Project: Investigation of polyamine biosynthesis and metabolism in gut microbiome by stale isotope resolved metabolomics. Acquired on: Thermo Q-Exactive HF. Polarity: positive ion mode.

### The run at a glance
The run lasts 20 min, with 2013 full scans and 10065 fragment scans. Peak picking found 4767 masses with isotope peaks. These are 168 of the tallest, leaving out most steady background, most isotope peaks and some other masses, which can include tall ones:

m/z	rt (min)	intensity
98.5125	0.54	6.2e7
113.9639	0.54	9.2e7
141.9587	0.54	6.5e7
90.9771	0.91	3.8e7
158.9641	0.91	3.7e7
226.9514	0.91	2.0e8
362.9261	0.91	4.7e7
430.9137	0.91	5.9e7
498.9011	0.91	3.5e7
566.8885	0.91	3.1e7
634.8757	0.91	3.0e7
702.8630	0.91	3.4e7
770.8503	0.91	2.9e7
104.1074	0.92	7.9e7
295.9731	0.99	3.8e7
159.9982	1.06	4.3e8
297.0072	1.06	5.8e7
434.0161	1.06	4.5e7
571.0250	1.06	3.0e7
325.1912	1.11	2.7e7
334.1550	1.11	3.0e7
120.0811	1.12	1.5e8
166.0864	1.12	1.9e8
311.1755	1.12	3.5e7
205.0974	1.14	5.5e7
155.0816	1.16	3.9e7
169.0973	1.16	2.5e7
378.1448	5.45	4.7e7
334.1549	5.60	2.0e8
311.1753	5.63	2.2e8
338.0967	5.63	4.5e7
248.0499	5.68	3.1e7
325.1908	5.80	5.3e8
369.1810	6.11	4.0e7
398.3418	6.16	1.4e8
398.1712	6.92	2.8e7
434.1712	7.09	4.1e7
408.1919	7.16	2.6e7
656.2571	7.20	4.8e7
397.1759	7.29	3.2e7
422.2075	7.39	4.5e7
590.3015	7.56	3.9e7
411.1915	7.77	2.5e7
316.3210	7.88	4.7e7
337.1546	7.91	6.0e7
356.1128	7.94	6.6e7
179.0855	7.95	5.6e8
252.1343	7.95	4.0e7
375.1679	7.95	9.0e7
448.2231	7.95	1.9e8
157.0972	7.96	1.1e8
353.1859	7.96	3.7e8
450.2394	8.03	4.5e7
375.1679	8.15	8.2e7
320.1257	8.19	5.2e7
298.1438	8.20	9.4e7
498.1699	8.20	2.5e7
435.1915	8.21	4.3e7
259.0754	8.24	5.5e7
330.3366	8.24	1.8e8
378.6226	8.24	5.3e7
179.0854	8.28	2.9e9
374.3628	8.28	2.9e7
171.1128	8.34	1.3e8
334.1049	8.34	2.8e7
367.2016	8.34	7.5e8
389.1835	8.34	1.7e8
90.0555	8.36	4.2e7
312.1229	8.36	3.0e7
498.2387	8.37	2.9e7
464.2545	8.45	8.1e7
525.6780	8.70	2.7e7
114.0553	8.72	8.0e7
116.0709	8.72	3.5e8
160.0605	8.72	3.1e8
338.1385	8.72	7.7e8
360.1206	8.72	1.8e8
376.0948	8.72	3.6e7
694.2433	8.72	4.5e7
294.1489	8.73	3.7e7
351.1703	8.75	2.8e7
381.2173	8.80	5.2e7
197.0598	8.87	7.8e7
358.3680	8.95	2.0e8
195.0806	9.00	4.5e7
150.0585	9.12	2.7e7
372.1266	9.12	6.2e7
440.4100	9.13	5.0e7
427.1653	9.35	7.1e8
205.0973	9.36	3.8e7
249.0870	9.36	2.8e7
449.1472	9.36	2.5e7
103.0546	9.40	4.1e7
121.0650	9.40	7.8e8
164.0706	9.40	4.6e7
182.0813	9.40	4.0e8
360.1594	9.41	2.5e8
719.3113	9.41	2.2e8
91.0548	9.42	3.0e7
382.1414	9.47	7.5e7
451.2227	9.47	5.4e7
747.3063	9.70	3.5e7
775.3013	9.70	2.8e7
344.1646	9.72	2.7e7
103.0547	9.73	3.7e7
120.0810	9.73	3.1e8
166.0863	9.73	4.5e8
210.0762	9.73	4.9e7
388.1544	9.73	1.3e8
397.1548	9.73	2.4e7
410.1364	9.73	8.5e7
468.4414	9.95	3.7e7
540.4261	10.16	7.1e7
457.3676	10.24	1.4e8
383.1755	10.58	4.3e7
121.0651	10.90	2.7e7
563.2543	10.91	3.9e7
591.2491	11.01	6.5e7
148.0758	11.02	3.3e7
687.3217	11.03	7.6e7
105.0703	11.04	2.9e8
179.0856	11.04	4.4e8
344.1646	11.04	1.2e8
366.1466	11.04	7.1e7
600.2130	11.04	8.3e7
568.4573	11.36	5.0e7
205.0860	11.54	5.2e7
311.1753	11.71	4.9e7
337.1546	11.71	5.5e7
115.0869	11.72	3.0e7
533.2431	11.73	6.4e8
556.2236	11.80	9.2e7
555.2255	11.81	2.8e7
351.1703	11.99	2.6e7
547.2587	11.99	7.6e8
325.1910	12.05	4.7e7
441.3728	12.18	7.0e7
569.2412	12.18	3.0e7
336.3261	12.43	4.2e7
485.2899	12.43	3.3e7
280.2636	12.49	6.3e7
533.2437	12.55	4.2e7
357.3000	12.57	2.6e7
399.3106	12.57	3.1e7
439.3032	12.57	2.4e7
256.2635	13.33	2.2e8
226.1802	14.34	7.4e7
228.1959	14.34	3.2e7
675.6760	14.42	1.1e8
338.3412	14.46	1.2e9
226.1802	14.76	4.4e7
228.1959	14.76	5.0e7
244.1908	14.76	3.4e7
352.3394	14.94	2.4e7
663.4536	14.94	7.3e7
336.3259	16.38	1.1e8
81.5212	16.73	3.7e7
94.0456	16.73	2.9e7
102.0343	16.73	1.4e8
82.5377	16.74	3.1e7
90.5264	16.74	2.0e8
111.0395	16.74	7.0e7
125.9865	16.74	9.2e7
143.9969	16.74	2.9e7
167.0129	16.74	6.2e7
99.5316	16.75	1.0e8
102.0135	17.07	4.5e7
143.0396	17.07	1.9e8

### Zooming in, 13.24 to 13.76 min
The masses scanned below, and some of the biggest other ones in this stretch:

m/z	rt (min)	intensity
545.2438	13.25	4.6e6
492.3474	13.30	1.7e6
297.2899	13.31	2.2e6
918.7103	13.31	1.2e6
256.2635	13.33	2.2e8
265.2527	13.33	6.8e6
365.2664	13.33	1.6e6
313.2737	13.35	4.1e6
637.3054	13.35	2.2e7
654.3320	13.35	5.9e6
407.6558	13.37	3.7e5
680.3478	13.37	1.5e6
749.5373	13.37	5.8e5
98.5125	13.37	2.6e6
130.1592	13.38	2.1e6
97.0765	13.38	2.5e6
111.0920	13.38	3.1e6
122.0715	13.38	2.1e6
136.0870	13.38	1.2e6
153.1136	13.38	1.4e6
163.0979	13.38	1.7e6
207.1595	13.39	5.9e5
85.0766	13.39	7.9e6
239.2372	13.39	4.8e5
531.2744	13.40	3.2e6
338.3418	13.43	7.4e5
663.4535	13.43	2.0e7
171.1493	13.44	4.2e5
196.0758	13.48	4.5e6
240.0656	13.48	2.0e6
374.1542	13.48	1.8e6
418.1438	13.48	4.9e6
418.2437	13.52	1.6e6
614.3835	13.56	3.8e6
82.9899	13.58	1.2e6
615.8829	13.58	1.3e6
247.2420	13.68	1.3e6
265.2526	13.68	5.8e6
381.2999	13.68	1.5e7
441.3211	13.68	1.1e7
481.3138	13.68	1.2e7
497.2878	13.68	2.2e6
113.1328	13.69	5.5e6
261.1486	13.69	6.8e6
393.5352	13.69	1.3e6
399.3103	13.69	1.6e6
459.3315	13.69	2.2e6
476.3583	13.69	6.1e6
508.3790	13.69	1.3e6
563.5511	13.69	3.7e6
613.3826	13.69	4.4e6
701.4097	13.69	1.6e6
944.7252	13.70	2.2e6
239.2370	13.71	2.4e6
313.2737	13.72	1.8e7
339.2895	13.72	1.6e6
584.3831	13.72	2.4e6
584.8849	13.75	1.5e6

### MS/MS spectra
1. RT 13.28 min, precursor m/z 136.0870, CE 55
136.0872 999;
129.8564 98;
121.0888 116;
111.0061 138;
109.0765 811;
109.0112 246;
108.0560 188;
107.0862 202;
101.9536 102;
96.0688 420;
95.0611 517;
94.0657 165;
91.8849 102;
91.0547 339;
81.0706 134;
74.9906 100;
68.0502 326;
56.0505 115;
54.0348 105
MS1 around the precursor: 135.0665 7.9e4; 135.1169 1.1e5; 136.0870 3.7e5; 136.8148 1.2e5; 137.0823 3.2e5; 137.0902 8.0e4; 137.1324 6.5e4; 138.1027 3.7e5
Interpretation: Mass differences fit HCN to 109.0765, C2H4 to 108.0560. Fragments with one fitting formula: 109.0765 C6H9N2+, 108.0560 C5H6N3+, 107.0862 C8H11+, 95.0611 C5H7N2+, 94.0657 C6H8N+, 91.0547 C7H7+, 81.0706 C6H9+, 68.0502 C4H6N+. Commonly read as 91.0547 (benzyl or tropylium), though other structures fit. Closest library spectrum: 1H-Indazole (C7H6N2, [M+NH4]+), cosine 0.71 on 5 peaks; too weak to name it.

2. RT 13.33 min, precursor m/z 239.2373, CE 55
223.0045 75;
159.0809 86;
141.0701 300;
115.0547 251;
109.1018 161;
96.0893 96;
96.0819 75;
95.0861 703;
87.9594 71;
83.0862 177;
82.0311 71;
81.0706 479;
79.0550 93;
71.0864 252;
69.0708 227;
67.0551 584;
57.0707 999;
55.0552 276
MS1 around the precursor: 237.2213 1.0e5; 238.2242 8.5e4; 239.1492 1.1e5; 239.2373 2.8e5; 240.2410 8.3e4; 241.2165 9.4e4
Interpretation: Composition C16H31O+; not identified further.
Peak assignments: 109.1018: C8H13+ | 95.0861: C7H11+ | 83.0862: C6H11+ | 81.0706: C6H9+ | 79.0550: C6H7+ | 71.0864: C5H11+ | 69.0708: C5H9+ | 67.0551: C5H7+ | 57.0707: C4H9+ | 55.0552: C4H7+

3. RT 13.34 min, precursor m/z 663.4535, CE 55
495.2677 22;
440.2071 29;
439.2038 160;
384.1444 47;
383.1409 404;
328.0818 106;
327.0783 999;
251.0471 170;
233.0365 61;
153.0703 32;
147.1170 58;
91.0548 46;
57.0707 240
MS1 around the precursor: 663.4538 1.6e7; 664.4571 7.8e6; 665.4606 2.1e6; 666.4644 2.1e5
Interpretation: Ion C42H64O4P+, likely [M+H]+ of C42H63O4P; structure open.

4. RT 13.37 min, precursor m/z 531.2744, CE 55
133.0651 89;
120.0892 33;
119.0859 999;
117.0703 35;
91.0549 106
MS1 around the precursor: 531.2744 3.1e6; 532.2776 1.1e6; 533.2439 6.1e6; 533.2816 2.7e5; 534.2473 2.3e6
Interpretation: Tentative formulas, best first: C33H39O6+ 0.86. If C33H39O6+: fragment formulas: 133.0651 C9H9O+, 119.0859 C9H11+, 91.0549 C7H7+.

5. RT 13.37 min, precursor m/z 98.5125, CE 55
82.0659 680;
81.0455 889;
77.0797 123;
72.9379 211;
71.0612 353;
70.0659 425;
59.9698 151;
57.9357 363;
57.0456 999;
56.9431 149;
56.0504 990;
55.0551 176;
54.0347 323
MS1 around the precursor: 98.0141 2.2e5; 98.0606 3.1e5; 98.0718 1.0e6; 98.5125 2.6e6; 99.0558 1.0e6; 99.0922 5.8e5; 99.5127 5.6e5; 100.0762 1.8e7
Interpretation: Unassigned. The spectrum may be mixed.

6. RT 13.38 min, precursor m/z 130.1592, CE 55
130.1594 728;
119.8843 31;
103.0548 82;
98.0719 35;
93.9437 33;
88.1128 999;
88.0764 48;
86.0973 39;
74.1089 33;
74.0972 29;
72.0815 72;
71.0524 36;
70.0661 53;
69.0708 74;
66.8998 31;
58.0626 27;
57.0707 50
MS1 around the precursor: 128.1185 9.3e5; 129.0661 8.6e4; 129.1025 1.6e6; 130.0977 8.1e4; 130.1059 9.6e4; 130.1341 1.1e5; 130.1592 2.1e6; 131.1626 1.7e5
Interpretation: Composition C8H20N+; not identified further.
Peak assignments: 130.1594: C8H20N+ (precursor) | 88.1128: C5H14N+ (loss of C3H6) | 72.0815: C4H10N+ (loss of C4H10) | 69.0708: C5H9+ | 57.0707: C4H9+ (loss of C4H11N)

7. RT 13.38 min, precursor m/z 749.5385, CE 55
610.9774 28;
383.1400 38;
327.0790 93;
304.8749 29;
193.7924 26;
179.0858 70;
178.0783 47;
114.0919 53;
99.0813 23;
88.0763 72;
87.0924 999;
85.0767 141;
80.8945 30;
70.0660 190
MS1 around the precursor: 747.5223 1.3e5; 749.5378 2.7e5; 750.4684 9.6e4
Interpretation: Fragments with one fitting formula: 114.0919 C6H12NO+, 88.0763 C4H10NO+, 87.0924 C4H11N2+, 85.0767 C4H9N2+. Tentative formulas, best first: C46H74N2O4P+ 0.11; C36H73N6O10+ 0.08.

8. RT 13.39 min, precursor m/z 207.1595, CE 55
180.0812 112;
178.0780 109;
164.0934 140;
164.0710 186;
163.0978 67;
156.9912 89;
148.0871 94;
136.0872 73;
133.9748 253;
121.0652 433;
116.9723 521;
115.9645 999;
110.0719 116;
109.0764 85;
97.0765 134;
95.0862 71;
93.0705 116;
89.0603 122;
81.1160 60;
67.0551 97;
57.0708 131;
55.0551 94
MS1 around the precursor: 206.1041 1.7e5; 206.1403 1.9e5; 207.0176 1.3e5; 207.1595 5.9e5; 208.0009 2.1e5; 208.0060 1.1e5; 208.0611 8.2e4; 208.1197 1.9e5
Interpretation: Ion formula probably C10H23O4+. The call may need more than this one scan. Much of the strong signal is not assigned to this ion.

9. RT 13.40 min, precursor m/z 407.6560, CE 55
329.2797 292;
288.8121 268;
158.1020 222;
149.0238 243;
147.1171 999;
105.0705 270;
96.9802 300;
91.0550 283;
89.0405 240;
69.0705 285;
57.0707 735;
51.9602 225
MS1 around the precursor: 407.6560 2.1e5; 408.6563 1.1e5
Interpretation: Fragments with one fitting formula: 147.1171 C11H15+, 105.0705 C8H9+, 91.0550 C7H7+, 69.0705 C5H9+. Commonly read as 91.0550 (benzyl or tropylium), though other structures fit.

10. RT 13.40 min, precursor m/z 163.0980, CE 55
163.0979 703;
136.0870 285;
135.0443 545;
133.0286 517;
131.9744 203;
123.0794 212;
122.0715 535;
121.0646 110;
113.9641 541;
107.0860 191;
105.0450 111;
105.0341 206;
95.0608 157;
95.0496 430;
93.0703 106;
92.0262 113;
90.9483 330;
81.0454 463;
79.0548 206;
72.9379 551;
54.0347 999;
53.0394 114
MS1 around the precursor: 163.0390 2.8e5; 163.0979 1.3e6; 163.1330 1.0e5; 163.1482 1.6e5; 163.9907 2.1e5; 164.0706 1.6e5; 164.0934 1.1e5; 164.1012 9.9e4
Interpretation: Composition C8H11N4+; not identified further.

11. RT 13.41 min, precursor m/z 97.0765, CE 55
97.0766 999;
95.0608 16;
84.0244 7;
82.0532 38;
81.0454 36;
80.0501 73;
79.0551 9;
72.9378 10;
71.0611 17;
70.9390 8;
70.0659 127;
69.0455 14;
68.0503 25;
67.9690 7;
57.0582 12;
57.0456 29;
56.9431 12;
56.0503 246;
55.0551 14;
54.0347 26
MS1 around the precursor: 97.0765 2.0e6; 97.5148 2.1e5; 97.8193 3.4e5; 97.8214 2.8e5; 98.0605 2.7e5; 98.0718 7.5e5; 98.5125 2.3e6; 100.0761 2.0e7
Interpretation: Composition C5H9N2+; not identified further.
Peak assignments: 97.0766: C5H9N2+ (precursor) | 81.0454: C4H5N2+ (loss of CH4) | 80.0501: C5H6N+ (loss of NH3) | 71.0611: C3H7N2+ (loss of C2H2) | 70.0659: C4H8N+ (loss of HCN) | 69.0455: C3H5N2+ (loss of C2H4) | 68.0503: C4H6N+ (loss of CH3N) | 57.0456: C2H5N2+ (loss of C3H4) | 56.0503: C3H6N+ (loss of C2H3N) | 55.0551: C4H7+ (loss of CH2N2) | 54.0347: C3H4N+ (loss of C2H5N)

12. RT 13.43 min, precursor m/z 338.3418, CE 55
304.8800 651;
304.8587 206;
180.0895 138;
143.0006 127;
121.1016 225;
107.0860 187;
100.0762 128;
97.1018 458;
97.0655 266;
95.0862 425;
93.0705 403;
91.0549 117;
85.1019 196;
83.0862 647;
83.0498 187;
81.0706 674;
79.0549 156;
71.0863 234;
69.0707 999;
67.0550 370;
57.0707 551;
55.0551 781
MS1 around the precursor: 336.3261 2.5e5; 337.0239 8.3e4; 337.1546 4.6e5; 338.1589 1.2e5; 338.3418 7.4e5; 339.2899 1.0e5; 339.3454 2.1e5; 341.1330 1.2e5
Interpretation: Lipid FA 22:1 amide (C22H43NO, [M+H]+); chains and positions are not fixed.
Peak assignments: 121.1016: C9H13+ | 107.0860: C8H11+ | 100.0762: C5H10NO+ | 97.1018: C7H13+ | 97.0655: C6H9O+ | 95.0862: C7H11+ | 93.0705: C7H9+ | 91.0549: C7H7+ | 85.1019: C6H13+ | 83.0862: C6H11+ | 83.0498: C5H7O+ | 81.0706: C6H9+ | 79.0549: C6H7+ | 71.0863: C5H11+ | 69.0707: C5H9+ | 67.0550: C5H7+ | 57.0707: C4H9+ | 55.0551: C4H7+

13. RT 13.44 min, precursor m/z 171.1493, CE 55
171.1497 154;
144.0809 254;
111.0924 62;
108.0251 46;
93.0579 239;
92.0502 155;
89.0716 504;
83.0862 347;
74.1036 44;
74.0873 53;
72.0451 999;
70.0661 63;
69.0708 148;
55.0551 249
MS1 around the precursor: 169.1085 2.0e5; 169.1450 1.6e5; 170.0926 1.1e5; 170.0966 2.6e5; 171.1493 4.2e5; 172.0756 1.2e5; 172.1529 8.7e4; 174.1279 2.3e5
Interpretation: Ion C9H19N2O+, likely [M+H]+ of C9H18N2O; structure open.
Peak assignments: 171.1497: C9H19N2O+ (precursor) | 111.0924: C6H11N2+ (loss of C3H8O) | 93.0579: C6H7N+• | 92.0502: C6H6N+ | 89.0716: C3H9N2O+ (loss of C6H10) | 83.0862: C6H11+ (loss of C3H8N2O) | 72.0451: C3H6NO+ (loss of C6H13N) | 70.0661: C4H8N+ | 69.0708: C5H9+ | 55.0551: C4H7+
Chance of each structure for C9H18N2O [M+H]+: 3-Cyclohexyl-1,1-dimethylurea, CN(C)C(=O)NC1CCCCC1 0.13 | other 0.87

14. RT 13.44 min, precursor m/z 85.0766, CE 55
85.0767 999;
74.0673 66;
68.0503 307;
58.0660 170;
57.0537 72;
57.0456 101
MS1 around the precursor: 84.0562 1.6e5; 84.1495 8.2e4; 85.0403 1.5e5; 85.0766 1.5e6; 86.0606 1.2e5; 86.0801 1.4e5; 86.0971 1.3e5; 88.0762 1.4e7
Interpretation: Ion formula probably C4H9N2+.
Peak assignments: 85.0767: C4H9N2+ (precursor) | 68.0503: C4H6N+ (loss of NH3) | 58.0660: C3H8N+ (loss of HCN) | 57.0456: C2H5N2+ (loss of C2H4)

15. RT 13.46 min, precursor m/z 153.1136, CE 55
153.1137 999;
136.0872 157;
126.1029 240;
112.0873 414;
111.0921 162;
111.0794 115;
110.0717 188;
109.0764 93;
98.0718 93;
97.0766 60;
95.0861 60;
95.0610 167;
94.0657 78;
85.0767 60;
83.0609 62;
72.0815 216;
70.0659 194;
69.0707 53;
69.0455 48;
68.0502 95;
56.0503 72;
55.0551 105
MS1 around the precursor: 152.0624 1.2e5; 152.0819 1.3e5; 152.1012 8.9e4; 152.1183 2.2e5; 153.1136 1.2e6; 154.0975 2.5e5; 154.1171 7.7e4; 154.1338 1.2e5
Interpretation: Composition C7H13N4+; not identified further.
Peak assignments: 153.1137: C7H13N4+ (precursor) | 136.0872: C7H10N3+ (loss of NH3) | 126.1029: C6H12N3+ (loss of HCN) | 112.0873: C5H10N3+ (loss of C2H3N) | 111.0921: C6H11N2+ (loss of CH2N2) | 110.0717: C5H8N3+ (loss of C2H5N) | 109.0764: C6H9N2+ (loss of CH4N2) | 98.0718: C4H8N3+ (loss of C3H5N) | 97.0766: C5H9N2+ (loss of C2H4N2) | 95.0610: C5H7N2+ (loss of C2H6N2) | 94.0657: C6H8N+ (loss of CH5N3) | 85.0767: C4H9N2+ (loss of C3H4N2) | 83.0609: C4H7N2+ (loss of C3H6N2) | 72.0815: C4H10N+ (loss of C3H3N3) | 70.0659: C4H8N+ (loss of C3H5N3) | 69.0707: C5H9+ (loss of C2H4N4) | 69.0455: C3H5N2+ (loss of C4H8N2) | 68.0502: C4H6N+ (loss of C3H7N3) | 56.0503: C3H6N+ (loss of C4H7N3) | 55.0551: C4H7+ (loss of C3H6N4)

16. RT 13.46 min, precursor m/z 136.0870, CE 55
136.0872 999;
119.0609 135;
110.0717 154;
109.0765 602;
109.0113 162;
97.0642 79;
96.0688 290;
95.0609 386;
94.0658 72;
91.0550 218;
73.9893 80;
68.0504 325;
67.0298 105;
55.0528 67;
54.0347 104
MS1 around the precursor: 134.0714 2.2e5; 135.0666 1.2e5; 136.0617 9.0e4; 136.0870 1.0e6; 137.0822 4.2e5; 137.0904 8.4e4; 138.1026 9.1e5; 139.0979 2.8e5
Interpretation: Composition C7H10N3+; not identified further.
Peak assignments: 136.0872: C7H10N3+ (precursor) | 119.0609: C7H7N2+ (loss of NH3) | 110.0717: C5H8N3+ (loss of C2H2) | 109.0765: C6H9N2+ (loss of HCN) | 95.0609: C5H7N2+ (loss of C2H3N) | 94.0658: C6H8N+ (loss of CH2N2) | 68.0504: C4H6N+ (loss of C3H4N2) | 67.0298: C3H3N2+ (loss of C4H7N) | 54.0347: C3H4N+ (loss of C4H6N2)

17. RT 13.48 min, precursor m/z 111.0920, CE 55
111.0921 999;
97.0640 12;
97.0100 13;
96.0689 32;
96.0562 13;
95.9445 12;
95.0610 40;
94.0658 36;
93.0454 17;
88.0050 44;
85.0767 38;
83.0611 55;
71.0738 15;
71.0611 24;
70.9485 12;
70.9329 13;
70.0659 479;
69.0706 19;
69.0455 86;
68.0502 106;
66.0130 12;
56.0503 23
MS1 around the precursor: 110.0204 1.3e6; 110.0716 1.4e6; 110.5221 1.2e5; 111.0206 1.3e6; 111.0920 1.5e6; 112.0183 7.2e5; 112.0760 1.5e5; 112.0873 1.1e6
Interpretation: Composition C6H11N2+; not identified further.
Peak assignments: 111.0921: C6H11N2+ (precursor) | 95.0610: C5H7N2+ (loss of CH4) | 94.0658: C6H8N+ (loss of NH3) | 85.0767: C4H9N2+ (loss of C2H2) | 83.0611: C4H7N2+ (loss of C2H4) | 71.0611: C3H7N2+ (loss of C3H4) | 70.0659: C4H8N+ (loss of C2H3N) | 69.0455: C3H5N2+ (loss of C3H6) | 68.0502: C4H6N+ (loss of C2H5N) | 56.0503: C3H6N+ (loss of C3H5N)

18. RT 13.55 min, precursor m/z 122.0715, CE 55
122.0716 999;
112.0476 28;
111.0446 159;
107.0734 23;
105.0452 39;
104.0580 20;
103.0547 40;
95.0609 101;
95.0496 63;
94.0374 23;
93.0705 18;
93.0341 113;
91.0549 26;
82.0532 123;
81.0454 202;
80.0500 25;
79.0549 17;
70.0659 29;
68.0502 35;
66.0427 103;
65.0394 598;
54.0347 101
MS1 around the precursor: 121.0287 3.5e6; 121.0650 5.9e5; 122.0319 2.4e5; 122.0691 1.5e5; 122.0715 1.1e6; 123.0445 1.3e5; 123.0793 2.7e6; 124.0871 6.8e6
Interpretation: Ion formula probably C6H8N3+.
Peak assignments: 122.0716: C6H8N3+ (precursor) | 105.0452: C6H5N2+ (loss of NH3) | 95.0609: C5H7N2+ (loss of HCN) | 81.0454: C4H5N2+ (loss of C2H3N) | 80.0500: C5H6N+ (loss of CH2N2) | 68.0502: C4H6N+ (loss of C2H2N2) | 65.0394: C5H5+ (loss of CH3N3) | 54.0347: C3H4N+ (loss of C3H4N2)

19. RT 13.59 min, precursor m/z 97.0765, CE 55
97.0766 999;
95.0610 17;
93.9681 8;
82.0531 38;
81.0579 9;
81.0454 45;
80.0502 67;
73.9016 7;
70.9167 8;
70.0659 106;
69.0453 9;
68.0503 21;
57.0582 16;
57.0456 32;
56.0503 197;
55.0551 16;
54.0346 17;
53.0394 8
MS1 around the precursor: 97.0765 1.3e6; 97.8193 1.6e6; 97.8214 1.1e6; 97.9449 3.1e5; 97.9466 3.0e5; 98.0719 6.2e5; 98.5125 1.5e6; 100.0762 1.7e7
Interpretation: Composition C5H9N2+; not identified further.
Peak assignments: 97.0766: C5H9N2+ (precursor) | 81.0454: C4H5N2+ (loss of CH4) | 80.0502: C5H6N+ (loss of NH3) | 70.0659: C4H8N+ (loss of HCN) | 69.0453: C3H5N2+ (loss of C2H4) | 68.0503: C4H6N+ (loss of CH3N) | 57.0456: C2H5N2+ (loss of C3H4) | 56.0503: C3H6N+ (loss of C2H3N) | 55.0551: C4H7+ (loss of CH2N2) | 54.0346: C3H4N+ (loss of C2H5N) | 53.0394: C4H5+ (loss of CH4N2)

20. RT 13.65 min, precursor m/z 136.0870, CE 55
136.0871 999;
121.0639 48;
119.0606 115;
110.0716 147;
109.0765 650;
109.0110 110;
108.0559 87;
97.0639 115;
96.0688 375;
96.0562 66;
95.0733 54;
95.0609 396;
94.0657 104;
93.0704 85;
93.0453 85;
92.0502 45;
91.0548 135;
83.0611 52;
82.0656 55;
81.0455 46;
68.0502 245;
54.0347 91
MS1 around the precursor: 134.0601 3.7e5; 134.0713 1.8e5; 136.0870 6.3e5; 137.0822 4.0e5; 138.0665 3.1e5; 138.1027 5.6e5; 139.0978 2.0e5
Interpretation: Composition C7H10N3+; not identified further.
Peak assignments: 136.0871: C7H10N3+ (precursor) | 119.0606: C7H7N2+ (loss of NH3) | 110.0716: C5H8N3+ (loss of C2H2) | 109.0765: C6H9N2+ (loss of HCN) | 108.0559: C5H6N3+ (loss of C2H4) | 96.0562: C4H6N3+ (loss of C3H4) | 95.0609: C5H7N2+ (loss of C2H3N) | 94.0657: C6H8N+ (loss of CH2N2) | 93.0453: C5H5N2+ (loss of C2H5N) | 92.0502: C6H6N+ (loss of CH4N2) | 83.0611: C4H7N2+ (loss of C3H3N) | 82.0656: C5H8N+ (loss of C2H2N2) | 81.0455: C4H5N2+ (loss of C3H5N) | 68.0502: C4H6N+ (loss of C3H4N2) | 54.0347: C3H4N+ (loss of C4H6N2)

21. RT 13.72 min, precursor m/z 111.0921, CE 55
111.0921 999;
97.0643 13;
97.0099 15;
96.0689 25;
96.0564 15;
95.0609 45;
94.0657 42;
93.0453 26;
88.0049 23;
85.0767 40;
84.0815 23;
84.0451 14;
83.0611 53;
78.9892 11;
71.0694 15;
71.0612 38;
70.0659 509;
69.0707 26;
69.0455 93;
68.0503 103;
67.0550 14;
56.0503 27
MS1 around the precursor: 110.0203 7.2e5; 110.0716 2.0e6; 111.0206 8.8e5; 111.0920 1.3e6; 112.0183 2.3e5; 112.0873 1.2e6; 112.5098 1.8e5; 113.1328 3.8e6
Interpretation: Composition C6H11N2+; not identified further.
Peak assignments: 111.0921: C6H11N2+ (precursor) | 95.0609: C5H7N2+ (loss of CH4) | 94.0657: C6H8N+ (loss of NH3) | 85.0767: C4H9N2+ (loss of C2H2) | 84.0815: C5H10N+ (loss of HCN) | 83.0611: C4H7N2+ (loss of C2H4) | 71.0612: C3H7N2+ (loss of C3H4) | 70.0659: C4H8N+ (loss of C2H3N) | 69.0707: C5H9+ (loss of CH2N2) | 69.0455: C3H5N2+ (loss of C3H6) | 68.0503: C4H6N+ (loss of C2H5N) | 56.0503: C3H6N+ (loss of C3H5N)

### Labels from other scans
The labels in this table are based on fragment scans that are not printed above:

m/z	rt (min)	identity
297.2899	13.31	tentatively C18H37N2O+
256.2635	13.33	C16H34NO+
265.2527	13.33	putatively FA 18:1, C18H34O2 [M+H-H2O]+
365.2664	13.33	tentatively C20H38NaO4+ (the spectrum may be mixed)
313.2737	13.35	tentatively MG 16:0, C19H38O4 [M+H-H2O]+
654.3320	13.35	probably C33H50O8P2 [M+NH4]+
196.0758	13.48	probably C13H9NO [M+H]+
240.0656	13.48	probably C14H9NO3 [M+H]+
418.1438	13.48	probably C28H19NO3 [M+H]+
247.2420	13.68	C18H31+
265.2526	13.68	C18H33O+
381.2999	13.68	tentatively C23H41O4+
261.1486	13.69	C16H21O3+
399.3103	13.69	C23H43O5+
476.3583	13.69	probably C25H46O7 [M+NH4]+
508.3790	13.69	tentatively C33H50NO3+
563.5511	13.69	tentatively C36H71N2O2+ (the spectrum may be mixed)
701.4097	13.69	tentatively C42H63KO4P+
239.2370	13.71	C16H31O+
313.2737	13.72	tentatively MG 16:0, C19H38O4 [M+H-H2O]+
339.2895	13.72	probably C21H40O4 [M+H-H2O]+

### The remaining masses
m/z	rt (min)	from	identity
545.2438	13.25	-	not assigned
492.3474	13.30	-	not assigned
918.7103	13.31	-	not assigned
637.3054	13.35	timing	probably [M+H]+ of the molecule that gives 654.3320 (C33H50O8P2)
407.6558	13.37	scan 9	not assigned
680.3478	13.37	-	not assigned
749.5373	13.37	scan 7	not assigned
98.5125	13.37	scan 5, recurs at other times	not assigned (perhaps background, or a peak's tail)
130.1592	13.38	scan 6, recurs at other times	C8H20N+ (perhaps background, or a peak's tail)
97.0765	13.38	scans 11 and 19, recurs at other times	C5H9N2+ (perhaps background, or a peak's tail)
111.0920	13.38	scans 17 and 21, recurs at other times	C6H11N2+ (perhaps background, or a peak's tail)
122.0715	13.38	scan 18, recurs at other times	tentatively C6H8N3+ (perhaps background, or a peak's tail)
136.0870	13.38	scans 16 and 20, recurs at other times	C7H10N3+ (perhaps background, or a peak's tail)
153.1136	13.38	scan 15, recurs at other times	C7H13N4+ (perhaps background, or a peak's tail)
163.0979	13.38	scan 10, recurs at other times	probably C8H11N4+ (perhaps background, or a peak's tail)
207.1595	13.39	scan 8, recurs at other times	tentatively C10H23O4+ (the spectrum may be mixed) (perhaps background, or a peak's tail)
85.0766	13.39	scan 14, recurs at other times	tentatively C4H9N2+ (perhaps background, or a peak's tail)
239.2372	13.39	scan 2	C16H31O+
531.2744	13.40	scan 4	not assigned
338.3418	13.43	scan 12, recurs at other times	FA 22:1 amide, C22H43NO [M+H]+, usually a lab contaminant (perhaps background, or a peak's tail)
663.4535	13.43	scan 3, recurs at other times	probably C42H63O4P [M+H]+ (perhaps background, or a peak's tail)
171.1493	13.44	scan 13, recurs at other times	probably C9H18N2O [M+H]+ (perhaps background, or a peak's tail)
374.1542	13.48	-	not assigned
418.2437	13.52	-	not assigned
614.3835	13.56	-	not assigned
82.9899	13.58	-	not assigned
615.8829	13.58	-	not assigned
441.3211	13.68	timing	probably [M+H-H2O]+ of the molecule that gives 476.3583 (C25H46O7)
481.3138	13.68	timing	probably [M+Na]+ of the molecule that gives 476.3583 (C25H46O7)
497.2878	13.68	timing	probably [M+K]+ of the molecule that gives 476.3583 (C25H46O7)
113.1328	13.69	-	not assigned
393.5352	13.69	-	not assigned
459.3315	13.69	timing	probably [M+H]+ of the molecule that gives 476.3583 (C25H46O7)
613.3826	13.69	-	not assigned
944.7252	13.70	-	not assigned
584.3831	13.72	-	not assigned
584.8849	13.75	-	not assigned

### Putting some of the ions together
- At 13.35 min, 2 masses probably come from one molecule, C33H50O8P2: 654.3320 [M+NH4]+ and 637.3054 [M+H]+.
- At 13.69 min, 5 masses probably come from one molecule, C25H46O7: 476.3583 [M+NH4]+, 459.3315 [M+H]+, 481.3138 [M+Na]+, 497.2878 [M+K]+ and 441.3211 [M+H-H2O]+.